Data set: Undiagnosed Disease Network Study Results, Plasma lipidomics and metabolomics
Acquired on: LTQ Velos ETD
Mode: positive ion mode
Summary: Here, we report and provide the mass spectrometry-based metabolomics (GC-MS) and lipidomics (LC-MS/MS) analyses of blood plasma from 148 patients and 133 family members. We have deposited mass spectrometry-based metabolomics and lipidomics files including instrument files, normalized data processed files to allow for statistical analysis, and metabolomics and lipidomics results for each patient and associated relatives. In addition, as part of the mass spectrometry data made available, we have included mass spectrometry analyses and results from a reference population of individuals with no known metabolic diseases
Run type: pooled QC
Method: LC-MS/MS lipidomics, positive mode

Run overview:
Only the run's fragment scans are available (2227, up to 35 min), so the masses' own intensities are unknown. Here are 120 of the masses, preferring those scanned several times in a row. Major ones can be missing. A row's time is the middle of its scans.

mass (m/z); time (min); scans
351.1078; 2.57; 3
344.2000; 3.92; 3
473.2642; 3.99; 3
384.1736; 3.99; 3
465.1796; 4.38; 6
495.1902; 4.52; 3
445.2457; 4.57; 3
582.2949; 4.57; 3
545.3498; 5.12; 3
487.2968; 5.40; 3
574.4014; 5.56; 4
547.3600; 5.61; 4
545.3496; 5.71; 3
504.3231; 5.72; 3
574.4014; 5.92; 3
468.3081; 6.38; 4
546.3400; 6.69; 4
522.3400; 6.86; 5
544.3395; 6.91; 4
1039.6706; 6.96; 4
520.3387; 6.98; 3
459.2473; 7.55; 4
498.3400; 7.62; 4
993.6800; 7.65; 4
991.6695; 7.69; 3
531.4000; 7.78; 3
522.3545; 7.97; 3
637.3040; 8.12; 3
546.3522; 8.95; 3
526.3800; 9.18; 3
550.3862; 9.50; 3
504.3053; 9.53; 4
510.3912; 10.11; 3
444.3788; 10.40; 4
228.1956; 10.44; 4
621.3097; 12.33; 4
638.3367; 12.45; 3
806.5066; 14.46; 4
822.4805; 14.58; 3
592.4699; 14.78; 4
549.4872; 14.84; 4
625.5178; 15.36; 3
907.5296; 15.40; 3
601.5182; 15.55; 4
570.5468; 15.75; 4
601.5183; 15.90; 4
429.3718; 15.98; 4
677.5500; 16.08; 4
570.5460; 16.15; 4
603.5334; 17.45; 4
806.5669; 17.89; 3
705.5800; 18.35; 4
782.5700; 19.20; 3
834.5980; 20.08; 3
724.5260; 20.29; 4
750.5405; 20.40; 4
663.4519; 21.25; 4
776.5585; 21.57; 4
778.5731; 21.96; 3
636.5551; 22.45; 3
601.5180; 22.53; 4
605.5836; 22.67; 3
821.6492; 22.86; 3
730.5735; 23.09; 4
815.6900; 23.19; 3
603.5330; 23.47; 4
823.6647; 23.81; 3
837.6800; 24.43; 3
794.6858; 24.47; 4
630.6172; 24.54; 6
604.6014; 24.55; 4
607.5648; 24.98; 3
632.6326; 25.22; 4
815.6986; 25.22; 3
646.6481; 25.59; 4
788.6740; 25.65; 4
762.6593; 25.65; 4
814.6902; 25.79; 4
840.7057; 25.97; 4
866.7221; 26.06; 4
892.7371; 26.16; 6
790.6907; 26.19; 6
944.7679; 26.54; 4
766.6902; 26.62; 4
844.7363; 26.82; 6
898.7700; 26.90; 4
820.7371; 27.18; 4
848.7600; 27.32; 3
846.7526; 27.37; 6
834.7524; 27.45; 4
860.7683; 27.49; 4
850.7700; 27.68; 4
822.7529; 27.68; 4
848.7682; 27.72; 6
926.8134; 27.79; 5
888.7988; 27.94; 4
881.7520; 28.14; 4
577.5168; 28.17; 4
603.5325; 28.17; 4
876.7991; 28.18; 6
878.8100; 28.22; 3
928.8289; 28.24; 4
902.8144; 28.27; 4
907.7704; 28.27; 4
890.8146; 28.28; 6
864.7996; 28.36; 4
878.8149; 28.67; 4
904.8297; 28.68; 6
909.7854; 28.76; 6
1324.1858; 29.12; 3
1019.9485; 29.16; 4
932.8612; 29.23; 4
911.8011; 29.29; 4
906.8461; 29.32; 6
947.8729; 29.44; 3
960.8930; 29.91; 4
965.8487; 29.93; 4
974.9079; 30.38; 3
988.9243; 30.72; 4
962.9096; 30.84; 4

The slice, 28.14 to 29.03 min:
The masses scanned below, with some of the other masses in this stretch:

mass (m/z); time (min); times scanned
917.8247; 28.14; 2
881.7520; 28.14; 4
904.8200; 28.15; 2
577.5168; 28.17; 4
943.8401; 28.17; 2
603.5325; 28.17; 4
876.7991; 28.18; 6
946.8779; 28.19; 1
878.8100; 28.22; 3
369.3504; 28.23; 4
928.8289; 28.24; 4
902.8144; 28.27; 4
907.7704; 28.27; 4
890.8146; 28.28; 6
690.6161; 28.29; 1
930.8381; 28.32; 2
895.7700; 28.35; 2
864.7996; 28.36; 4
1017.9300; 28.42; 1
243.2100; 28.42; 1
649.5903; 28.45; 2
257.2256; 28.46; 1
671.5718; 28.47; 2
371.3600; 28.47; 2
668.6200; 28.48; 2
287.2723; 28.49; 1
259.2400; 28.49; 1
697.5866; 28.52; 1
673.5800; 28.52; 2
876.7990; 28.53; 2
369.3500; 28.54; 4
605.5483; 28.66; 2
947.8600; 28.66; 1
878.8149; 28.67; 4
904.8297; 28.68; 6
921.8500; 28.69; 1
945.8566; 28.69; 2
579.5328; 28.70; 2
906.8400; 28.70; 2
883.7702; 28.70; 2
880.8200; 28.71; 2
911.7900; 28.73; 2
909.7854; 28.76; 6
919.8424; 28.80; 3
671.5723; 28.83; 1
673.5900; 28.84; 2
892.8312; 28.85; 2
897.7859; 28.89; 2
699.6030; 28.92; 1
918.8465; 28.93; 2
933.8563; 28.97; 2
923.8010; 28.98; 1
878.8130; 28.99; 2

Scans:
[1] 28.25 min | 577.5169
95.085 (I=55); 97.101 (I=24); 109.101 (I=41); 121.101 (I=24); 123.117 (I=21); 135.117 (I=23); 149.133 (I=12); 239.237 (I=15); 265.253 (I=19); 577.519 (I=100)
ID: Ion formula C37H69O4+; adduct and structure open. Confidence 1.00.
Fragment ions:
  95.085 = C7H11+
  97.101 = C7H13+
  109.101 = C8H13+
  121.101 = C9H13+
  123.117 = C9H15+
  135.117 = C10H15+
  149.133 = C11H17+
  239.237 = C16H31O+
  265.253 = C18H33O+
  577.519 = precursor

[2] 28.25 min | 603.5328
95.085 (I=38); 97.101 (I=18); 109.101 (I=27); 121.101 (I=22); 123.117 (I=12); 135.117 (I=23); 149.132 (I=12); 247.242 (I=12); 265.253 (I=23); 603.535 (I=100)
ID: Ion formula C39H71O4+; adduct and structure open. Confidence 1.00. Likely class: Glycerolipids.
Fragment ions:
  95.085 = C7H11+
  97.101 = C7H13+
  109.101 = C8H13+
  121.101 = C9H13+
  123.117 = C9H15+
  135.117 = C10H15+
  149.132 = C11H17+
  247.242 = C18H31+
  265.253 = C18H33O+
  603.535 = precursor

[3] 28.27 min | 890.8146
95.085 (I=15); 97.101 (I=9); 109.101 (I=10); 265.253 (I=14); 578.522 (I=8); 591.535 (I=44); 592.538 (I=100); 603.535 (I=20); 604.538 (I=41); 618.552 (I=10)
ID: Level 3: TG 53:2 | C56H104O6 | [M+NH4]+. Sum composition; the individual chains are not resolved.
Fragment ions:
  95.085 = C7H11+
  97.101 = C7H13+
  109.101 = C8H13+
  265.253 = C18H33O+
  591.535 = C38H71O4+
  603.535 = C39H71O4+

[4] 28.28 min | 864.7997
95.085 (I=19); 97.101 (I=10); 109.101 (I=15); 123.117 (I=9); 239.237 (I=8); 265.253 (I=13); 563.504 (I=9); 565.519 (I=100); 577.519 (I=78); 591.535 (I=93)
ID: Level 3: TG 51:1 | C54H102O6 | [M+NH4]+. Only the total of carbons and double bonds is known.
Fragment ions:
  95.085 = C7H11+
  97.101 = C7H13+
  109.101 = C8H13+
  123.117 = C9H15+
  239.237 = C16H31O+
  265.253 = C18H33O+
  563.504 = C36H67O4+
  565.519 = C36H69O4+
  577.519 = C37H69O4+
  591.535 = C38H71O4+

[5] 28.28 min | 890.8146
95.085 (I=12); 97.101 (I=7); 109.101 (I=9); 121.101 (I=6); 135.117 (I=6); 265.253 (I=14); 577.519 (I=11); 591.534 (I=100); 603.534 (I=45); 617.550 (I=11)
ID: Lipid: TG 53:2 (C56H104O6, [M+NH4]+). Only the total of carbons and double bonds is known.
Fragment ions:
  95.085 = C7H11+
  97.101 = C7H13+
  109.101 = C8H13+
  121.101 = C9H13+
  135.117 = C10H15+
  265.253 = C18H33O+
  577.519 = C37H69O4+
  591.534 = C38H71O4+
  603.534 = C39H71O4+
  617.550 = C40H73O4+

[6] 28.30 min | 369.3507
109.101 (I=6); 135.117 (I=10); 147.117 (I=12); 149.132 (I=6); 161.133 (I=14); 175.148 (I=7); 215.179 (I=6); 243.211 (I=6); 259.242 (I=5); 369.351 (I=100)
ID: Ion formula C27H45+; adduct and structure open. Confidence 1.00.
Fragment ions:
  109.101 = C8H13+
  135.117 = C10H15+
  147.117 = C11H15+
  149.132 = C11H17+
  161.133 = C12H17+
  175.148 = C13H19+ (loss of C14H26)
  215.179 = C16H23+ (loss of C11H22)
  243.211 = C18H27+ (loss of C9H18)
  259.242 = C19H31+ (loss of C8H14)
  369.351 = precursor

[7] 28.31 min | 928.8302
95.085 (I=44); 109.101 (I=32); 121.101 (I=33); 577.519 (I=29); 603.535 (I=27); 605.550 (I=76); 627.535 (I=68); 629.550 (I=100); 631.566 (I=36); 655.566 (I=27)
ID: triacylglycerol; TG 56:4; C59H106O6; [M+NH4]+.
Fragment ions:
  95.085 = C7H11+
  109.101 = C8H13+
  121.101 = C9H13+
  577.519 = C37H69O4+
  603.535 = C39H71O4+
  605.550 = C39H73O4+
  627.535 = C41H71O4+
  629.550 = C41H73O4+
  631.566 = C41H75O4+
  655.566 = C43H75O4+

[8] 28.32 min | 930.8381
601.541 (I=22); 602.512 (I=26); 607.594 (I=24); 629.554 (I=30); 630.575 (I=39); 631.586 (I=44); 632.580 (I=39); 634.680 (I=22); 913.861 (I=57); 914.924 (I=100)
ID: Ion formula C59H110NO6+; adduct and structure open. What was isolated is the M+2 isotope of that ion.

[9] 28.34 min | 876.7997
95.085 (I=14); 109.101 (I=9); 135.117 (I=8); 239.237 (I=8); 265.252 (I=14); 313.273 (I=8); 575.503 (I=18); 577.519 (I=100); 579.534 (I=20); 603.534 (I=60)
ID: Lipid: TG 52:2 (C55H102O6, [M+NH4]+). Sum composition; the individual chains are not resolved.
Fragment ions:
  95.085 = C7H11+
  109.101 = C8H13+
  135.117 = C10H15+
  239.237 = C16H31O+
  265.252 = C18H33O+
  313.273 = C19H37O3+
  575.503 = C37H67O4+
  577.519 = C37H69O4+
  579.534 = C37H71O4+
  603.534 = C39H71O4+

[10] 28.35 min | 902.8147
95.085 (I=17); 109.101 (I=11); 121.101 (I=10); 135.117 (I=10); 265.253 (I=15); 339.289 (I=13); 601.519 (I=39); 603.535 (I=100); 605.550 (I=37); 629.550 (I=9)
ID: triacylglycerol; TG 54:3; C57H104O6; [M+NH4]+.
Fragment ions:
  95.085 = C7H11+
  109.101 = C8H13+
  121.101 = C9H13+
  135.117 = C10H15+
  265.253 = C18H33O+
  339.289 = C21H39O3+
  601.519 = C39H69O4+
  603.535 = C39H71O4+
  605.550 = C39H73O4+
  629.550 = C41H73O4+

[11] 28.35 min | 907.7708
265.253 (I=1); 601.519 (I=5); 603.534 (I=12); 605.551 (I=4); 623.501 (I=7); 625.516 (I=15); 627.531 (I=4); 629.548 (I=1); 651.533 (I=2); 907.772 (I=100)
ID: Comes out with scan 10, and the two masses fit one molecule, C57H104O6, as [M+NH4]+ there and [M+Na]+ here. That would make the ion C57H104NaO6+.
Fragment ions:
  265.253 = C18H33O+
  601.519 = C39H69O4+
  605.551 = C39H73O4+
  623.501 = C39H68NaO4+
  627.531 = C39H72NaO4+
  651.533 = C41H72NaO4+
  907.772 = precursor

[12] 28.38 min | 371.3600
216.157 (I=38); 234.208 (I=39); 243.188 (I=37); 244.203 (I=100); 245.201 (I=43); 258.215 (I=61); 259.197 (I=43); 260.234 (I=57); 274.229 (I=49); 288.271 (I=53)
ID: No annotation.

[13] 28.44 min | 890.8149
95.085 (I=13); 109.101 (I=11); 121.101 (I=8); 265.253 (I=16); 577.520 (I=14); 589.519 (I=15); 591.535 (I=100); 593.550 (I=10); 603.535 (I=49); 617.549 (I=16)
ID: Lipid: TG 53:2 (C56H104O6, [M+NH4]+).
Fragment ions:
  95.085 = C7H11+
  109.101 = C8H13+
  121.101 = C9H13+
  265.253 = C18H33O+
  577.520 = C37H69O4+
  589.519 = C38H69O4+
  591.535 = C38H71O4+
  593.550 = C38H73O4+
  603.535 = C39H71O4+
  617.549 = C40H73O4+

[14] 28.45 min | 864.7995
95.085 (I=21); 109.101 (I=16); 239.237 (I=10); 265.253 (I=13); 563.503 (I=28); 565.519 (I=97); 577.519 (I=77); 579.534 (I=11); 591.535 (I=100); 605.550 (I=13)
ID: Lipid: TG 51:1 (C54H102O6, [M+NH4]+). Only the total of carbons and double bonds is known.
Fragment ions:
  95.085 = C7H11+
  109.101 = C8H13+
  239.237 = C16H31O+
  265.253 = C18H33O+
  563.503 = C36H67O4+
  565.519 = C36H69O4+
  577.519 = C37H69O4+
  579.534 = C37H71O4+
  591.535 = C38H71O4+
  605.550 = C39H73O4+

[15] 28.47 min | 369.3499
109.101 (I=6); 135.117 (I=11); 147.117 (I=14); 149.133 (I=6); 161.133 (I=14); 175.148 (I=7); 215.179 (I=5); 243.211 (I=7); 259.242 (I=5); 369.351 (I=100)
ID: Ion formula C27H45+; adduct and structure open. Confidence 1.00.
Fragment ions:
  109.101 = C8H13+
  135.117 = C10H15+
  147.117 = C11H15+
  149.133 = C11H17+
  161.133 = C12H17+
  175.148 = C13H19+ (loss of C14H26)
  215.179 = C16H23+ (loss of C11H22)
  243.211 = C18H27+ (loss of C9H18)
  259.242 = C19H31+ (loss of C8H14)
  369.351 = precursor

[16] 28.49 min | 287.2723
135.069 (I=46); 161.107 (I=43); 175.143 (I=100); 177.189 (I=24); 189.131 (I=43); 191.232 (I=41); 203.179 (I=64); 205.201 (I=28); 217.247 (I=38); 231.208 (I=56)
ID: Ion formula C21H35+; adduct and structure open. This scan alone may not settle the call. Some main peaks are unassigned, so the spectrum may be mixed.

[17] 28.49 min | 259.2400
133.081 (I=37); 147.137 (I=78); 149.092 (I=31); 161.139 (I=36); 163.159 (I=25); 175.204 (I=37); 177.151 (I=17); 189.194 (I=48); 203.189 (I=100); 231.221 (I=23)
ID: Not annotated.

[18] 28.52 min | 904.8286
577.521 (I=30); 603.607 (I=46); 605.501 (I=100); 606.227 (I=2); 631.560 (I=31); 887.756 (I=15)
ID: Ion formula C57H110NO6+; adduct and structure open. Confidence 0.96.
Fragment ions:
  577.521 = C37H69O4+
  603.607 = C41H79O2+
  605.501 = C37H67NO5+•

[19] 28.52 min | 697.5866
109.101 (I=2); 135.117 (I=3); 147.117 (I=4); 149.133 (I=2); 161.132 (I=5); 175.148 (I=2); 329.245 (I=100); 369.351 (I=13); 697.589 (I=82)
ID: Ion C47H78NaO2+, likely [M+Na]+ of C47H78O2; structure open. Confidence 0.95.
Fragment ions:
  147.117 = C11H15+
  161.132 = C12H17+
  329.245 = C20H34NaO2+
  369.351 = C27H45+
  697.589 = precursor

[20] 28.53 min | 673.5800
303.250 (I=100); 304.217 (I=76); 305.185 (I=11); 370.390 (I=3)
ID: Tentative composition C45H76NaO2+. What was isolated is the M+2 isotope of that ion.

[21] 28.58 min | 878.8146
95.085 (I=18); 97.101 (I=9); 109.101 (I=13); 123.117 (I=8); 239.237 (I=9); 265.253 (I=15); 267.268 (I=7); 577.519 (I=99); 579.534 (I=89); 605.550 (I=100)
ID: Lipid: TG 52:1 (C55H104O6, [M+NH4]+).
Fragment ions:
  95.085 = C7H11+
  97.101 = C7H13+
  109.101 = C8H13+
  123.117 = C9H15+
  239.237 = C16H31O+
  265.253 = C18H33O+
  267.268 = C18H35O+
  577.519 = C37H69O4+
  579.534 = C37H71O4+
  605.550 = C39H73O4+

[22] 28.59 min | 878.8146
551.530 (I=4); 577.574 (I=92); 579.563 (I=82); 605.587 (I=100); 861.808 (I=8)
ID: Tentative composition C55H108NO6+. This scan alone may not settle the call.

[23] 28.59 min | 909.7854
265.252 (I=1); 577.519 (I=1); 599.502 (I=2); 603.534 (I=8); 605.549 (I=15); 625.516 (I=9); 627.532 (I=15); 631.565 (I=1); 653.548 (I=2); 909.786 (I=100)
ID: Tentative composition C57H106NaO6+.
Fragment ions:
  265.252 = C18H33O+
  577.519 = C37H69O4+
  603.534 = C39H71O4+
  625.516 = C39H70NaO4+
  653.548 = C41H74NaO4+
  909.786 = precursor

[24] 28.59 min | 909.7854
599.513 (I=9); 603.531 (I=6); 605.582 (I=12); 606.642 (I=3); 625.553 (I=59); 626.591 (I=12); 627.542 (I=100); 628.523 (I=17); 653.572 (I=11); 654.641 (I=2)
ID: Ion formula C57H106NaO6+; adduct and structure open. This scan alone may not settle the call.

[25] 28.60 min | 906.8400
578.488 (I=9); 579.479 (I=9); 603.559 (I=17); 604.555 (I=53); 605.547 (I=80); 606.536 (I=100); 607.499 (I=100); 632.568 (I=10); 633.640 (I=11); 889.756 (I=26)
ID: Tentative composition C57H110NO6+. What was isolated is the M+2 isotope of that ion.

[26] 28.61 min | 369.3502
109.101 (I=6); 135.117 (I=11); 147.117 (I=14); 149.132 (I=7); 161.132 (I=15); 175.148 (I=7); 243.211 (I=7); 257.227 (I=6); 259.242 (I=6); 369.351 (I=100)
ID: Ion formula C27H45+; adduct and structure open. Confidence 1.00.
Fragment ions:
  109.101 = C8H13+
  135.117 = C10H15+
  147.117 = C11H15+
  149.132 = C11H17+
  161.132 = C12H17+
  175.148 = C13H19+ (loss of C14H26)
  243.211 = C18H27+ (loss of C9H18)
  257.227 = C19H29+ (loss of C8H16)
  259.242 = C19H31+ (loss of C8H14)
  369.351 = precursor

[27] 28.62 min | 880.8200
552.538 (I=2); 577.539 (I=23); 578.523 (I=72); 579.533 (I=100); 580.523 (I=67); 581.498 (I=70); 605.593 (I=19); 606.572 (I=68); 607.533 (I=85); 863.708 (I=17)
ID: Tentative composition C55H108NO6+. What was isolated is the M+2 isotope of that ion.

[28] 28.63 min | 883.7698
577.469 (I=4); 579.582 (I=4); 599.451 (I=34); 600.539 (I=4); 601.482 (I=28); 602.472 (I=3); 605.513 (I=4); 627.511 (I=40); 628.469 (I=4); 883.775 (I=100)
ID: Comes out with scan 21, and together they fit one molecule, C55H104O6, as [M+NH4]+ there and [M+Na]+ here. So this ion is probably C55H104NaO6+.

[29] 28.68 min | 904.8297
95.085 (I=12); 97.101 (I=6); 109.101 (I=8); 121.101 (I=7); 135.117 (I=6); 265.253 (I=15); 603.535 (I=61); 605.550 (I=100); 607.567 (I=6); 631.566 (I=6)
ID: Lipid: TG 54:2 (C57H106O6, [M+NH4]+). Sum composition; the individual chains are not resolved.
Fragment ions:
  95.085 = C7H11+
  97.101 = C7H13+
  109.101 = C8H13+
  121.101 = C9H13+
  135.117 = C10H15+
  265.253 = C18H33O+
  603.535 = C39H71O4+
  605.550 = C39H73O4+
  607.567 = C39H75O4+
  631.566 = C41H75O4+

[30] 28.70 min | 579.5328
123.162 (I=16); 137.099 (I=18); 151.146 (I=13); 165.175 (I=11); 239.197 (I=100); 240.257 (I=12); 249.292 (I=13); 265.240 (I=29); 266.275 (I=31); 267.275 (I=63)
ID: Ion formula C37H71O4+; adduct and structure open. This scan alone may not settle the call.

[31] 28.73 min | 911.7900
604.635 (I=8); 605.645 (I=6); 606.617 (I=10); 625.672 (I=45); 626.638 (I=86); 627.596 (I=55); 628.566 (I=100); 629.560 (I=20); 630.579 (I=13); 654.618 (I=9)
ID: Tentative composition C57H106NaO6+. What was isolated is the M+2 isotope of that ion.

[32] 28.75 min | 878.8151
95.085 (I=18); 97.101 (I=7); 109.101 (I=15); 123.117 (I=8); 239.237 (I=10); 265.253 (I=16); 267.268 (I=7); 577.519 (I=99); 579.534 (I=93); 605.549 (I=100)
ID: Level 3: TG 52:1 | C55H104O6 | [M+NH4]+. Sum composition; the individual chains are not resolved.
Fragment ions:
  95.085 = C7H11+
  97.101 = C7H13+
  109.101 = C8H13+
  123.117 = C9H15+
  239.237 = C16H31O+
  265.253 = C18H33O+
  267.268 = C18H35O+
  577.519 = C37H69O4+
  579.534 = C37H71O4+
  605.549 = C39H73O4+

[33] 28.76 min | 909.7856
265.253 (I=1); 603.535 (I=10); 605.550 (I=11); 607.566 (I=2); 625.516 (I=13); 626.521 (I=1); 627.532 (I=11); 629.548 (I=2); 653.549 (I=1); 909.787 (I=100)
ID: Comes out with scan 29, and the two masses fit one molecule, C57H106O6, as [M+NH4]+ there and [M+Na]+ here. So this ion is probably C57H106NaO6+.
Fragment ions:
  265.253 = C18H33O+
  603.535 = C39H71O4+
  605.550 = C39H73O4+
  607.566 = C39H75O4+
  625.516 = C39H70NaO4+
  653.549 = C41H74NaO4+
  909.787 = precursor

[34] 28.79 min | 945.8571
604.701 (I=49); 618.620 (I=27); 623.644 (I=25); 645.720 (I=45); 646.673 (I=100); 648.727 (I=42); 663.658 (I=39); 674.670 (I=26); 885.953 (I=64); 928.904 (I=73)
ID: Tentative composition C59H113N2O6+. This ion alone may not settle the call.

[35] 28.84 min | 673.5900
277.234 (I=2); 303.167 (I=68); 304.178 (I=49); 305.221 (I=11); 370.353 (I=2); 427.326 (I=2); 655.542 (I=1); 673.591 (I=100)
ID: Tentative composition C45H78NaO2+. This scan alone may not settle the call.

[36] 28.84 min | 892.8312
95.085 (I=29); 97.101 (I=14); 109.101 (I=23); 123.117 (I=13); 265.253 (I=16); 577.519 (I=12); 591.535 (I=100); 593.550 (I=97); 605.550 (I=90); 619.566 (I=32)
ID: [M+NH4]+ of TG 53:1, C56H106O6 (rule-based lipid annotation).
Fragment ions:
  95.085 = C7H11+
  97.101 = C7H13+
  109.101 = C8H13+
  123.117 = C9H15+
  265.253 = C18H33O+
  577.519 = C37H69O4+
  591.535 = C38H71O4+
  593.550 = C38H73O4+
  605.550 = C39H73O4+
  619.566 = C40H75O4+

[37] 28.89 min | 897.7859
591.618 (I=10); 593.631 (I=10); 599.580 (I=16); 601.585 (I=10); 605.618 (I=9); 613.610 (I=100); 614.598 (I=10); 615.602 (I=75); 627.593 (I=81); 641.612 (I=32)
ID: Appears at about the same time as scan 36, and together they fit one molecule, C56H106O6, as [M+NH4]+ there and [M+Na]+ here. So this ion is probably C56H106NaO6+.

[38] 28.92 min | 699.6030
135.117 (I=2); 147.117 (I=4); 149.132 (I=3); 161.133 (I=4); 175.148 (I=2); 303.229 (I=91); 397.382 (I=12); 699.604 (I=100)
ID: Likely SE 29:1/18:2, CCCCCC=CCC=CCCCCCCCC(=O)OC1CCC2(C)C(=CCC3C2CCC2(C)C(C(C)CCC(CC)C(C)C)CCC32)C1 or a close isomer (C47H80O2, [M+Na]+). Confidence 0.79.
Fragment ions:
  147.117 = C11H15+
  161.133 = C12H17+
  303.229 = C18H32NaO2+
  397.382 = C29H49+
  699.604 = precursor

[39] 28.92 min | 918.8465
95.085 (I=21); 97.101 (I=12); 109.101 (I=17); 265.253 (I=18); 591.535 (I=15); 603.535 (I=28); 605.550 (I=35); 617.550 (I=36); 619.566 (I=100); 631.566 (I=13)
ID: [M+NH4]+ of TG 55:2, C58H108O6 (rule-based lipid annotation). Sum composition; the individual chains are not resolved.
Fragment ions:
  95.085 = C7H11+
  97.101 = C7H13+
  109.101 = C8H13+
  265.253 = C18H33O+
  591.535 = C38H71O4+
  603.535 = C39H71O4+
  605.550 = C39H73O4+
  617.550 = C40H73O4+
  619.566 = C40H75O4+
  631.566 = C41H75O4+

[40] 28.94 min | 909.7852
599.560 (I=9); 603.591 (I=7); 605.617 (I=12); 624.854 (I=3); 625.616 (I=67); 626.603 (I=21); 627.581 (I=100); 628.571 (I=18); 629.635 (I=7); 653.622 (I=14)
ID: This mass peaks at the same time as that of scan 29, and the two masses fit one molecule, C57H106O6, as [M+NH4]+ there and [M+Na]+ here. That would make the ion C57H106NaO6+.

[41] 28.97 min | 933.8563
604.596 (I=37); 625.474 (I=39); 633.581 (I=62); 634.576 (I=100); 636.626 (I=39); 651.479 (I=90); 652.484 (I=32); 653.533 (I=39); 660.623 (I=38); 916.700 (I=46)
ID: Tentative composition C58H113N2O6+. This scan alone may not settle the call.

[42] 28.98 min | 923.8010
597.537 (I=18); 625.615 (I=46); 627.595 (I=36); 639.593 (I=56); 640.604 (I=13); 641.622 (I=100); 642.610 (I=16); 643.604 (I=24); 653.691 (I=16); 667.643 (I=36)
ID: Elutes with scan 39, and together they fit one molecule, C58H108O6, as [M+NH4]+ there and [M+Na]+ here. Without that clue: Tentative composition C60H107O6+. This scan alone may not settle the call. Confidence 0.67.
Fragment ions:
  639.593 = C40H79O5+
  641.622 = C44H81O2+
  642.610 = C47H78+•
  643.604 = C43H79O3+

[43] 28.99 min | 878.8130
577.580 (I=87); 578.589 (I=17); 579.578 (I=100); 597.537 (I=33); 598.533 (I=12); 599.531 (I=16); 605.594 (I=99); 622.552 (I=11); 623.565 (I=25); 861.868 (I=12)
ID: Tentative composition C55H108NO6+. This scan alone may not settle the call.

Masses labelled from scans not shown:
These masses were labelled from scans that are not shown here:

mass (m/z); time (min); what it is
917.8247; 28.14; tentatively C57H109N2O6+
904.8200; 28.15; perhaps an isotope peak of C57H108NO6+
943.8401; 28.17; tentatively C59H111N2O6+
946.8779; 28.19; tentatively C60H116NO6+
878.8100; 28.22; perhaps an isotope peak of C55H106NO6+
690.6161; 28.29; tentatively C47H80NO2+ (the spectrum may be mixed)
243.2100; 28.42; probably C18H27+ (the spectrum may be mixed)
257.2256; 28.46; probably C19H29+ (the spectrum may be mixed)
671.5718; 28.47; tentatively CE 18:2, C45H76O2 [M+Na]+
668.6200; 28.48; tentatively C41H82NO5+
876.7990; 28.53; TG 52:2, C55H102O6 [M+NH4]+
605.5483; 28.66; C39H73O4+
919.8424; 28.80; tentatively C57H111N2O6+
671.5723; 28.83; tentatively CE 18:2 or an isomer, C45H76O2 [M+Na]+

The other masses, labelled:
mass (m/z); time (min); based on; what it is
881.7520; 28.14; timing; probably [M+Na]+ of the molecule that gives 876.7991 (TG 52:2)
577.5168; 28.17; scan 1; C37H69O4+
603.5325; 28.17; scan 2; C39H71O4+
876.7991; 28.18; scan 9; TG 52:2, C55H102O6 [M+NH4]+
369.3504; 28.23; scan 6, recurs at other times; C27H45+ (perhaps background, or a peak's tail)
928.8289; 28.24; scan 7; TG 56:4, C59H106O6 [M+NH4]+
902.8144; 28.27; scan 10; TG 54:3, C57H104O6 [M+NH4]+
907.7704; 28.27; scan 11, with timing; probably [M+Na]+ of the molecule that gives 902.8144 (TG 54:3)
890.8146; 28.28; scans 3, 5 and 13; TG 53:2, C56H104O6 [M+NH4]+
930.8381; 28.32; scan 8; perhaps an isotope peak of C59H110NO6+
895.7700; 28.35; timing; probably [M+Na]+ of the molecule that gives 890.8146 (TG 53:2)
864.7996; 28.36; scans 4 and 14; TG 51:1, C54H102O6 [M+NH4]+
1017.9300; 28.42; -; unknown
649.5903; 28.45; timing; probably [M+H]+ of the molecule that gives 671.5718 (tentatively CE 18:2)
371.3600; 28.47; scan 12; unknown
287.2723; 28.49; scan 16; probably C21H35+ (the spectrum may be mixed)
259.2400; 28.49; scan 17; unknown
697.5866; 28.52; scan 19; probably C47H78O2 [M+Na]+
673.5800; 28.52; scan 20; perhaps an isotope peak of C45H76NaO2+
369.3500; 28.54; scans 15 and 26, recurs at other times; C27H45+ (perhaps background, or a peak's tail)
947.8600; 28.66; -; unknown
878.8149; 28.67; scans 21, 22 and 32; TG 52:1, C55H104O6 [M+NH4]+
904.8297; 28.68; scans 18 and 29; TG 54:2, C57H106O6 [M+NH4]+
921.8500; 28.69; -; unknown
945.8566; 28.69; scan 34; tentatively C59H113N2O6+
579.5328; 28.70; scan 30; probably C37H71O4+
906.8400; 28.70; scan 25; perhaps an isotope peak of C57H110NO6+
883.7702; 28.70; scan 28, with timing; probably [M+Na]+ of the molecule that gives 878.8149 (TG 52:1)
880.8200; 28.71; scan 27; perhaps an isotope peak of C55H108NO6+
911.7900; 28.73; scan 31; perhaps an isotope peak of C57H106NaO6+
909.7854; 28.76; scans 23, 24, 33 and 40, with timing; probably [M+Na]+ of the molecule that gives 904.8297 (TG 54:2)
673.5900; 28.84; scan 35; tentatively C45H78NaO2+
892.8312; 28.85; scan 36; TG 53:1, C56H106O6 [M+NH4]+
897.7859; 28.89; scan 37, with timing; probably [M+Na]+ of the molecule that gives 892.8312 (TG 53:1)
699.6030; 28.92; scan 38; likely SE 29:1/18:2 or an isomer, C47H80O2 [M+Na]+
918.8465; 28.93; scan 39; TG 55:2, C58H108O6 [M+NH4]+
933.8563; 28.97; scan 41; tentatively C58H113N2O6+
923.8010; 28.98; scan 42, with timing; tentatively C60H107O6+, though it may just be [M+Na]+ of the molecule that gives 918.8465 (TG 55:2)
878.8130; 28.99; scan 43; tentatively C55H108NO6+

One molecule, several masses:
- At 28.18 min, 2 masses probably come from one molecule, TG 52:2 (C55H102O6): 876.7991 [M+NH4]+ and 881.7520 [M+Na]+.
- At 28.27 min, 2 masses probably come from one molecule, TG 54:3 (C57H104O6): 902.8144 [M+NH4]+ and 907.7704 [M+Na]+.
- At 28.28 min, 2 masses probably come from one molecule, TG 53:2 (C56H104O6): 890.8146 [M+NH4]+ and 895.7700 [M+Na]+.
- At 28.47 min, 2 masses probably come from one molecule, tentatively CE 18:2 (C45H76O2): 671.5718 [M+Na]+ and 649.5903 [M+H]+.
- At 28.67 min, 2 masses probably come from one molecule, TG 52:1 (C55H104O6): 878.8149 [M+NH4]+ and 883.7702 [M+Na]+.
- At 28.68 min, 2 masses probably come from one molecule, TG 54:2 (C57H106O6): 904.8297 [M+NH4]+ and 909.7854 [M+Na]+.
- At 28.85 min, 2 masses probably come from one molecule, TG 53:1 (C56H106O6): 892.8312 [M+NH4]+ and 897.7859 [M+Na]+.